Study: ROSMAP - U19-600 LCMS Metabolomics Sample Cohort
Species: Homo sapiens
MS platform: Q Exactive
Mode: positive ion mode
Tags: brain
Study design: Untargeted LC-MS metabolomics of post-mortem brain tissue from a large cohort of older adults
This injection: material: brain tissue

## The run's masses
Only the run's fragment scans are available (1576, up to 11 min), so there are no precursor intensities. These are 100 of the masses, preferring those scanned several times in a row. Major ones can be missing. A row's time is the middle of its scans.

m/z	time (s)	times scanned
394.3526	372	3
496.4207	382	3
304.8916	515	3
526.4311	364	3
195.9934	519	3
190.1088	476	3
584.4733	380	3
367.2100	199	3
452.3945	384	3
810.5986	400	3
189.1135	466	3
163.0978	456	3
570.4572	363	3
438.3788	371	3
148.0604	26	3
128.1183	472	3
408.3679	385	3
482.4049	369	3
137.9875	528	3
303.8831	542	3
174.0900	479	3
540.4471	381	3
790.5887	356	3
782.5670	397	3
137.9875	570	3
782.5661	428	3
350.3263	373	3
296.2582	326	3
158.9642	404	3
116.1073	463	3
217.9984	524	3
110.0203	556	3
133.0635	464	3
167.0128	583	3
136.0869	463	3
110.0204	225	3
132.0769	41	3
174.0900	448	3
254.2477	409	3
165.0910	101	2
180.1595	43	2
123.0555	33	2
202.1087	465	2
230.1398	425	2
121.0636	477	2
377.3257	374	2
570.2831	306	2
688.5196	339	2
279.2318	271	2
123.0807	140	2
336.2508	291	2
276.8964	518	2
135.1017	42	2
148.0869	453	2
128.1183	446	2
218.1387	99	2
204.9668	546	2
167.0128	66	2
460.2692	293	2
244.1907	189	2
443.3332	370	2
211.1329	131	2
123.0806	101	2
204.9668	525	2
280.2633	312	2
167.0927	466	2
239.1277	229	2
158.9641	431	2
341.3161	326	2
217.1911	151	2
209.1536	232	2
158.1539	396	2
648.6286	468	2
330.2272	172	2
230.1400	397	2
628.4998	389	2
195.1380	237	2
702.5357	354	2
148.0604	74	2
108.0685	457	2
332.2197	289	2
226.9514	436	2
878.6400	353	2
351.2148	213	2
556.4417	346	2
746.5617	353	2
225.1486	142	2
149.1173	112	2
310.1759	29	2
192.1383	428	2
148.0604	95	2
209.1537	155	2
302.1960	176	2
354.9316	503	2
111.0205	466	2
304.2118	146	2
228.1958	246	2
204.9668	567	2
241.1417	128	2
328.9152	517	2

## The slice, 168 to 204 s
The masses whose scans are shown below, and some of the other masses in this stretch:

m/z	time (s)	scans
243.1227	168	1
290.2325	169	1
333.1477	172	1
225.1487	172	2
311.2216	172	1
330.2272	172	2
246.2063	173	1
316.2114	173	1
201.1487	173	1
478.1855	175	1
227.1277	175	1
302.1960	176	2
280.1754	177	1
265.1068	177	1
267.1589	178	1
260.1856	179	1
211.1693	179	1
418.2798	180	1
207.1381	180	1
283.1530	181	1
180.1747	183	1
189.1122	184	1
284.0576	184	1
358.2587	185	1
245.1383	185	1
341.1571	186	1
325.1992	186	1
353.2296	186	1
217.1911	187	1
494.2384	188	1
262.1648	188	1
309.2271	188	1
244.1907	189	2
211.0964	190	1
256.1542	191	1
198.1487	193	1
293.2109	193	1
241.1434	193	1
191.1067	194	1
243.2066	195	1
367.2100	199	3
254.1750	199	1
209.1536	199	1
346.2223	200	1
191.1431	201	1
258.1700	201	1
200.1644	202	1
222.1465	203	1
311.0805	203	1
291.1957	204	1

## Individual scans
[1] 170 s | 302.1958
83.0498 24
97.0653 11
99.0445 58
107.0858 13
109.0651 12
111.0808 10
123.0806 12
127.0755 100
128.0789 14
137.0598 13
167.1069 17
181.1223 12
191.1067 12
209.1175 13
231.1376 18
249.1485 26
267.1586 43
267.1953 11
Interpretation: Likely formula C15H24O5 ([M+NH4]+, ion C15H28NO5+).
Assigned peaks:
  83.0498 = C5H7O+
  97.0653 = C6H9O+
  99.0445 = C5H7O2+
  107.0858 = C8H11+
  109.0651 = C7H9O+
  111.0808 = C7H11O+
  123.0806 = C8H11O+
  127.0755 = C7H11O2+
  137.0598 = C8H9O2+
  167.1069 = C10H15O2+
  181.1223 = C11H17O2+
  191.1067 = C12H15O2+
  209.1175 = C12H17O3+
  231.1376 = C15H19O2+
  249.1485 = C15H21O3+ (loss of 2 H2O + NH3)
Structure candidates for C15H24O5 [M+NH4]+, most likely first:
  14-hydroxypentadecane-2,5,8,11-tetrone, CC(=O)CCC(=O)CCC(=O)CCC(=O)CCC(C)O: 0.15
  none of these: 0.85

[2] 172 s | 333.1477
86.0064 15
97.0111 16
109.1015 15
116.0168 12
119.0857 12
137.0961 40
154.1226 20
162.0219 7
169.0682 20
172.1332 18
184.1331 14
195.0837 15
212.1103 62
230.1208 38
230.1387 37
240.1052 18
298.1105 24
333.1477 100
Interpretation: Likely formula C14H24N2O5S ([M+H]+, ion C14H25N2O5S+).
Assigned peaks:
  86.0064 = C3H4NS+
  97.0111 = C5H5S+
  109.1015 = C8H13+
  116.0168 = C4H6NOS+
  119.0857 = C9H11+
  137.0961 = C9H13O+
  154.1226 = C9H16NO+
  162.0219 = C5H8NO3S+
  169.0682 = C9H13OS+
  172.1332 = C9H18NO2+
  184.1331 = C10H18NO2+
  195.0837 = C11H15OS+
  212.1103 = C11H18NOS+
  230.1208 = C11H20NO2S+
  230.1387 = C11H20NO4+
  240.1052 = C12H18NO2S+ (loss of C2H7NO3)
  333.1477 = precursor
Structure candidates for C14H24N2O5S [M+H]+, most likely first:
  O=C(O)CCCCCCCC1NC(C(=O)NCC(=O)O)CS1 (in silico): 0.17
  none of these: 0.83

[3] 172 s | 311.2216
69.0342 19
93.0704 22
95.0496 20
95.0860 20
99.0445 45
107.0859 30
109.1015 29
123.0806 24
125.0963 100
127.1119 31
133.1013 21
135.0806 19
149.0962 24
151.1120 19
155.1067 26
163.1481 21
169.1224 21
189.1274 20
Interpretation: The ion is C18H31O4+.
Assigned peaks:
  69.0342 = C4H5O+
  93.0704 = C7H9+
  95.0496 = C6H7O+
  95.0860 = C7H11+
  99.0445 = C5H7O2+
  107.0859 = C8H11+
  109.1015 = C8H13+
  123.0806 = C8H11O+
  125.0963 = C8H13O+
  127.1119 = C8H15O+
  133.1013 = C10H13+
  135.0806 = C9H11O+
  149.0962 = C10H13O+
  151.1120 = C10H15O+
  155.1067 = C9H15O2+
  163.1481 = C12H19+
  169.1224 = C10H17O2+

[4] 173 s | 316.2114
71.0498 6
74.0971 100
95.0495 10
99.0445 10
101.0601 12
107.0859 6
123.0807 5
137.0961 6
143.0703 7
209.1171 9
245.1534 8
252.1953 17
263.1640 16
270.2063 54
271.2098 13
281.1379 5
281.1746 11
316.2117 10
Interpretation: The ion is C16H30NO5+.
Assigned peaks:
  71.0498 = C4H7O+
  74.0971 = C4H12N+
  95.0495 = C6H7O+
  99.0445 = C5H7O2+
  101.0601 = C5H9O2+
  107.0859 = C8H11+
  123.0807 = C8H11O+
  137.0961 = C9H13O+
  143.0703 = C7H11O3+
  245.1534 = C16H21O2+
  263.1640 = C16H23O3+ (loss of 2 H2O + NH3)
  270.2063 = C15H28NO3+ (loss of CH2O2)
  281.1746 = C16H25O4+ (loss of H2O + NH3)
  316.2117 = precursor

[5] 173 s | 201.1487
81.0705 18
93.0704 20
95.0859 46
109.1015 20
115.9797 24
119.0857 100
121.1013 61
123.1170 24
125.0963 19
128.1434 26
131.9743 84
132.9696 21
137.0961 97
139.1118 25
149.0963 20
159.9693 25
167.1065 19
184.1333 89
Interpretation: Likely formula C11H20O3 ([M+H]+, ion C11H21O3+).
Assigned peaks:
  81.0705 = C6H9+
  93.0704 = C7H9+
  95.0859 = C7H11+
  109.1015 = C8H13+ (loss of C3H8O3)
  119.0857 = C9H11+
  121.1013 = C9H13+
  123.1170 = C9H15+ (loss of C2H6O3)
  125.0963 = C8H13O+ (loss of C3H8O2)
  137.0961 = C9H13O+
  139.1118 = C9H15O+ (loss of C2H6O2)
  149.0963 = C10H13O+
  167.1065 = C10H15O2+

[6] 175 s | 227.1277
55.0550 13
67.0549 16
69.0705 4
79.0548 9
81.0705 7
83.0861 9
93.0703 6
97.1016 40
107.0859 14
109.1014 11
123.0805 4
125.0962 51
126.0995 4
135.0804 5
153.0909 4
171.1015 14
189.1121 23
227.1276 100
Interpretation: The ion is C12H19O4+.
Assigned peaks:
  55.0550 = C4H7+
  67.0549 = C5H7+
  69.0705 = C5H9+
  79.0548 = C6H7+
  81.0705 = C6H9+
  83.0861 = C6H11+
  93.0703 = C7H9+
  97.1016 = C7H13+
  107.0859 = C8H11+
  109.1014 = C8H13+
  123.0805 = C8H11O+
  125.0962 = C8H13O+
  135.0804 = C9H11O+ (loss of C3H8O3)
  153.0909 = C9H13O2+ (loss of C3H6O2)
  171.1015 = C9H15O3+ (loss of C3H4O)
  189.1121 = C9H17O4+ (loss of C3H2)
  227.1276 = precursor

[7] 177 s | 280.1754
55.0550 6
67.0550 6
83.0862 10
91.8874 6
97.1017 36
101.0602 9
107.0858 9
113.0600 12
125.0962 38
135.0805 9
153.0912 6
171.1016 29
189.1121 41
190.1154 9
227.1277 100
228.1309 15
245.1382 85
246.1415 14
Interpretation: Likely formula C12H22O6 ([M+NH4]+, ion C12H26NO6+).
Assigned peaks:
  55.0550 = C4H7+
  67.0550 = C5H7+
  83.0862 = C6H11+
  97.1017 = C7H13+
  101.0602 = C5H9O2+
  107.0858 = C8H11+
  113.0600 = C6H9O2+
  125.0962 = C8H13O+
  135.0805 = C9H11O+
  153.0912 = C9H13O2+
  171.1016 = C9H15O3+
  189.1121 = C9H17O4+ (loss of C3H9NO2)
  227.1277 = C12H19O4+ (loss of 2 H2O + NH3)
  245.1382 = C12H21O5+ (loss of H2O + NH3)

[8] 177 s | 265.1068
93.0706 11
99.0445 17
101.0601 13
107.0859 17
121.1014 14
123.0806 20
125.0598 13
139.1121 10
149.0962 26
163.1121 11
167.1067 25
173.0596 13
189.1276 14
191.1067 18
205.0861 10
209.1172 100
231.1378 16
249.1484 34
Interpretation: The ion is C14H17O5+.
Assigned peaks:
  93.0706 = C7H9+
  99.0445 = C5H7O2+
  101.0601 = C5H9O2+
  107.0859 = C8H11+
  121.1014 = C9H13+
  123.0806 = C8H11O+
  125.0598 = C7H9O2+
  149.0962 = C10H13O+
  163.1121 = C11H15O+
  167.1067 = C10H15O2+ (loss of C4H2O3)
  173.0596 = C11H9O2+ (loss of C3H8O3)
  191.1067 = C12H15O2+ (loss of C2H2O3)
  205.0861 = C12H13O3+ (loss of C2H4O2)
  209.1172 = C12H17O3+ (loss of C2O2)

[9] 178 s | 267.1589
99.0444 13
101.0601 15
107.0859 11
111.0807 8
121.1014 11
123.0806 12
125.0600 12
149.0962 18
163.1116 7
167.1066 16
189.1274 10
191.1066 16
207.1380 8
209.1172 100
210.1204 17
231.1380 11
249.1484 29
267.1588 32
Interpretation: Elutes with scan 1, and the two masses fit one molecule, C15H24O5, as [M+NH4]+ there and [M+H-H2O]+ here. So this ion is probably C15H23O4+.
Assigned peaks:
  99.0444 = C5H7O2+
  101.0601 = C5H9O2+
  107.0859 = C8H11+
  111.0807 = C7H11O+
  121.1014 = C9H13+
  123.0806 = C8H11O+
  125.0600 = C7H9O2+
  149.0962 = C10H13O+
  163.1116 = C11H15O+
  167.1066 = C10H15O2+
  189.1274 = C13H17O+ (loss of C2H6O3)
  191.1066 = C12H15O2+ (loss of C3H8O2)
  207.1380 = C13H19O2+ (loss of C2H4O2)
  209.1172 = C12H17O3+ (loss of C3H6O)
  231.1380 = C15H19O2+ (loss of 2 H2O)
  249.1484 = C15H21O3+ (loss of H2O)
  267.1588 = precursor

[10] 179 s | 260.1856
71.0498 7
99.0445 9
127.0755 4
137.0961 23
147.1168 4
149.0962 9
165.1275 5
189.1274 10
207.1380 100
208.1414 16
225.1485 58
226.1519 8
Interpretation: Likely formula C13H22O4 ([M+NH4]+, ion C13H26NO4+).
Assigned peaks:
  71.0498 = C4H7O+
  99.0445 = C5H7O2+
  137.0961 = C9H13O+
  147.1168 = C11H15+
  149.0962 = C10H13O+
  165.1275 = C11H17O+
  189.1274 = C13H17O+
  207.1380 = C13H19O2+ (loss of 2 H2O + NH3)
  225.1485 = C13H21O3+ (loss of H2O + NH3)

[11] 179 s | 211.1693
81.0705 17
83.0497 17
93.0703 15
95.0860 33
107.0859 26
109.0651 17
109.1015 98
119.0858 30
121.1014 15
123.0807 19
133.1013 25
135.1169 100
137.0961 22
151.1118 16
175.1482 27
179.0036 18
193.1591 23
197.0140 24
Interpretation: The ion is C13H23O2+.
Assigned peaks:
  81.0705 = C6H9+
  83.0497 = C5H7O+
  93.0703 = C7H9+
  95.0860 = C7H11+
  107.0859 = C8H11+
  109.0651 = C7H9O+
  109.1015 = C8H13+
  121.1014 = C9H13+ (loss of C4H10O2)
  123.0807 = C8H11O+ (loss of C5H12O)
  133.1013 = C10H13+
  135.1169 = C10H15+ (loss of C3H8O2)
  137.0961 = C9H13O+ (loss of C4H10O)
  151.1118 = C10H15O+ (loss of C3H8O)
  175.1482 = C13H19+ (loss of 2 H2O)
  193.1591 = C13H21O+ (loss of H2O)

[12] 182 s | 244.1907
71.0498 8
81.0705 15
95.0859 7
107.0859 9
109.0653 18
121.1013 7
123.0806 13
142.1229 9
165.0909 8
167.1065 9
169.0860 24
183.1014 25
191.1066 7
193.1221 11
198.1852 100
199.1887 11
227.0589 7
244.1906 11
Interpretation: The ion is C13H26NO3+.
Assigned peaks:
  71.0498 = C4H7O+
  81.0705 = C6H9+
  95.0859 = C7H11+
  107.0859 = C8H11+
  109.0653 = C7H9O+
  121.1013 = C9H13+
  123.0806 = C8H11O+
  142.1229 = C8H16NO+
  167.1065 = C10H15O2+
  198.1852 = C12H24NO+ (loss of CH2O2)
  244.1906 = precursor

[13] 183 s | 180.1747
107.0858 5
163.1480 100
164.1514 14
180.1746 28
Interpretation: The ion is C12H22N+. Likely class: Organonitrogen compounds.
Assigned peaks:
  107.0858 = C8H11+ (loss of C4H11N)
  163.1480 = C12H19+ (loss of NH3)
  180.1746 = precursor

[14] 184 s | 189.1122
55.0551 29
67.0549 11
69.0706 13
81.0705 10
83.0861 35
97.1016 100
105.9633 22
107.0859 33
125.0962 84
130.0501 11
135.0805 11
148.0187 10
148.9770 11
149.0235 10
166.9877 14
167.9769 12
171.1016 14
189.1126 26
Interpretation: Likely formula C9H16O4 ([M+H]+, ion C9H17O4+).
Assigned peaks:
  55.0551 = C4H7+
  67.0549 = C5H7+
  69.0706 = C5H9+
  81.0705 = C6H9+
  83.0861 = C6H11+
  97.1016 = C7H13+ (loss of C2H4O4)
  107.0859 = C8H11+
  125.0962 = C8H13O+ (loss of CH2O2 + H2O)
  135.0805 = C9H11O+ (loss of 3 H2O)
  171.1016 = C9H15O3+ (loss of H2O)
  189.1126 = precursor
Structure candidates for C9H16O4 [M+H]+, most likely first:
  Azelaic acid, O=C(O)CCCCCCCC(=O)O: 0.49
  3-ethylheptanedioic acid, CCC(CCCC(=O)O)CC(=O)O: 0.03
  3,4-dimethylheptanedioic acid, CC(CCC(=O)O)C(C)CC(=O)O: 0.03
  none of these: 0.45

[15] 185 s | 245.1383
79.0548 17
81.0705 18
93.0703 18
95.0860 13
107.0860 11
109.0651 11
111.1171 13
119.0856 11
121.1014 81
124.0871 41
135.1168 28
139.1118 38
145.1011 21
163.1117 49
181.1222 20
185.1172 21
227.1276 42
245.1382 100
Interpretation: The ion is C12H21O5+.
Assigned peaks:
  79.0548 = C6H7+
  81.0705 = C6H9+
  93.0703 = C7H9+
  95.0860 = C7H11+
  107.0860 = C8H11+
  109.0651 = C7H9O+
  111.1171 = C8H15+
  119.0856 = C9H11+
  121.1014 = C9H13+
  135.1168 = C10H15+
  139.1118 = C9H15O+
  145.1011 = C11H13+
  163.1117 = C11H15O+
  181.1222 = C11H17O2+ (loss of CH2O2 + H2O)
  185.1172 = C10H17O3+ (loss of C2H4O2)
  227.1276 = C12H19O4+ (loss of H2O)
  245.1382 = precursor

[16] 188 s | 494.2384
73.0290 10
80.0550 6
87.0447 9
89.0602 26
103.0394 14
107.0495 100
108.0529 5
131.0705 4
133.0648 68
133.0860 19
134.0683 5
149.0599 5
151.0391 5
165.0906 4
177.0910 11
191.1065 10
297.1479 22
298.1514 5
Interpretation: Tentative: 1,7-bis(4-hydroxyphenyl)-5-[(2R,3R,4S,5S,6R)-3,4,5-trihydroxy-6-(hydroxymethyl)oxan-2-yl]oxyheptan-3-one (C25H32O9, [M+NH4]+), O=C(CCc1ccc(O)cc1)CC(CCc1ccc(O)cc1)OC1OC(CO)C(O)C(O)C1O, or a close isomer.
Assigned peaks:
  107.0495 = C7H7O+
  133.0648 = C9H9O+
  149.0599 = C9H9O2+
  165.0906 = C10H13O2+
  177.0910 = C11H13O2+
  191.1065 = C12H15O2+

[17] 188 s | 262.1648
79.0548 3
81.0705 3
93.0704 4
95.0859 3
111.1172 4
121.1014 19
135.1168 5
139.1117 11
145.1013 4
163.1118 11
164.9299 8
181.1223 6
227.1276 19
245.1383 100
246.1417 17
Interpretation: The ion is C12H24NO5+.
Assigned peaks:
  93.0704 = C7H9+
  121.1014 = C9H13+
  135.1168 = C10H15+
  139.1117 = C9H15O+
  163.1118 = C11H15O+
  181.1223 = C11H17O2+
  227.1276 = C12H19O4+ (loss of H2O + NH3)
  245.1383 = C12H21O5+ (loss of NH3)

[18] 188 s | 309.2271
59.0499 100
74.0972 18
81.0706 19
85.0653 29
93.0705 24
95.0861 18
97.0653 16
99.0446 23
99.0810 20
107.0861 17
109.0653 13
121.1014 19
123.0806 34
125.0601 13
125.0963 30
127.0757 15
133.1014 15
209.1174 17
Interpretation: Likely formula C15H32O6 ([M+H]+, ion C15H33O6+).
Assigned peaks:
  59.0499 = C3H7O+
  81.0706 = C6H9+
  85.0653 = C5H9O+
  93.0705 = C7H9+
  95.0861 = C7H11+
  97.0653 = C6H9O+
  99.0446 = C5H7O2+
  99.0810 = C6H11O+
  107.0861 = C8H11+
  109.0653 = C7H9O+
  121.1014 = C9H13+
  123.0806 = C8H11O+
  125.0601 = C7H9O2+
  125.0963 = C8H13O+
  127.0757 = C7H11O2+
  133.1014 = C10H13+

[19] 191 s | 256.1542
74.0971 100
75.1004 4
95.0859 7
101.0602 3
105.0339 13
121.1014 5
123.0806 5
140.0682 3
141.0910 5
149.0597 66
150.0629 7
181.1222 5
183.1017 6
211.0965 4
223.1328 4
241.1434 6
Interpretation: The ion is C13H22NO4+.
Assigned peaks:
  95.0859 = C7H11+
  105.0339 = C7H5O+
  121.1014 = C9H13+
  123.0806 = C8H11O+
  141.0910 = C8H13O2+
  181.1222 = C11H17O2+ (loss of C2H5NO2)
  183.1017 = C10H15O3+ (loss of C3H7NO)

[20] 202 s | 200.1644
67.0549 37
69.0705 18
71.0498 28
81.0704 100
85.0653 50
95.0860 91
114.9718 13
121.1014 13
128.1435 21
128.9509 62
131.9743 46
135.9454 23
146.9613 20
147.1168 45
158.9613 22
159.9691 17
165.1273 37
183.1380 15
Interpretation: The ion is C11H22NO2+.
Assigned peaks:
  67.0549 = C5H7+
  69.0705 = C5H9+
  71.0498 = C4H7O+
  81.0704 = C6H9+
  85.0653 = C5H9O+
  95.0860 = C7H11+
  121.1014 = C9H13+
  147.1168 = C11H15+ (loss of 2 H2O + NH3)
  165.1273 = C11H17O+ (loss of H2O + NH3)
  183.1380 = C11H19O2+ (loss of NH3)

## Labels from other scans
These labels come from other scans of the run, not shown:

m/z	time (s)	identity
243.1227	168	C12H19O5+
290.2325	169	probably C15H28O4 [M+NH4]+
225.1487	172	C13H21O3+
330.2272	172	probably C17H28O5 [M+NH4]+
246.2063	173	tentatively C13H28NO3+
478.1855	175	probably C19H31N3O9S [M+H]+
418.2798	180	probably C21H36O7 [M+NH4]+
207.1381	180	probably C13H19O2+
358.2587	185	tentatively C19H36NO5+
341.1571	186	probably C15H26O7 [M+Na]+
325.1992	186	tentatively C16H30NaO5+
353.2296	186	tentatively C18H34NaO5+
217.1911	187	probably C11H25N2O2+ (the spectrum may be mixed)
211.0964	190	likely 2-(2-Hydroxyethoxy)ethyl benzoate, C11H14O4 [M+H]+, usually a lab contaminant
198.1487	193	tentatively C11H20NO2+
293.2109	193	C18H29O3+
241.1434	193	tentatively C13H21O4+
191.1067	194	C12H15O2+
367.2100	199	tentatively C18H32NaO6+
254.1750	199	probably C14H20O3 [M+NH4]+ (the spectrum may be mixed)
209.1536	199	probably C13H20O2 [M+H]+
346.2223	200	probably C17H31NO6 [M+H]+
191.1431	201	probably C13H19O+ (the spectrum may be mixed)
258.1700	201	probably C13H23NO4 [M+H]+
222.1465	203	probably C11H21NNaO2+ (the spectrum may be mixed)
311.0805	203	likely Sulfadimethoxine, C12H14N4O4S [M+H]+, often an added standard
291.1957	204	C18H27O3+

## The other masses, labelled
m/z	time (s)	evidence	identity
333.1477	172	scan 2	probably C14H24N2O5S [M+H]+
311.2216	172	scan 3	C18H31O4+
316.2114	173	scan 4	C16H30NO5+
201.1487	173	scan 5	probably C11H20O3 [M+H]+
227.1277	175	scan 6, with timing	probably [M+H-2H2O]+ of the molecule that gives 280.1754 (C12H22O6)
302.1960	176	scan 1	probably C15H24O5 [M+NH4]+
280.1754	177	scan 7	probably C12H22O6 [M+NH4]+
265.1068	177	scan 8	C14H17O5+
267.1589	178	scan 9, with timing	probably [M+H-H2O]+ of the molecule that gives 302.1960 (C15H24O5)
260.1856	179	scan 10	probably C13H22O4 [M+NH4]+
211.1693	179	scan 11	C13H23O2+
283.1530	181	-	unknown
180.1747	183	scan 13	C12H22N+
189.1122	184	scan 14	probably C9H16O4 [M+H]+
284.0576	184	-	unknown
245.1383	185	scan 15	C12H21O5+
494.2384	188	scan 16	tentatively 1,7-bis(4-hydroxyphenyl)-5-[(2R,3R,4S,5S,6R)-3,4,5-trihydroxy-6-(hydroxymethyl)oxan-2-yl]oxyheptan-3-one or an isomer, C25H32O9 [M+NH4]+
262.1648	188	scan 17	C12H24NO5+
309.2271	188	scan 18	probably C15H32O6 [M+H]+
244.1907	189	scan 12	C13H26NO3+
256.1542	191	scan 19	C13H22NO4+
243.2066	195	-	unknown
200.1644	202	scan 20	C11H22NO2+

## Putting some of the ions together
- At 176 s, 2 masses probably come from one molecule, C15H24O5: 302.1960 [M+NH4]+ and 267.1589 [M+H-H2O]+.
- At 177 s, 2 masses probably come from one molecule, C12H22O6: 280.1754 [M+NH4]+ and 227.1277 [M+H-2H2O]+.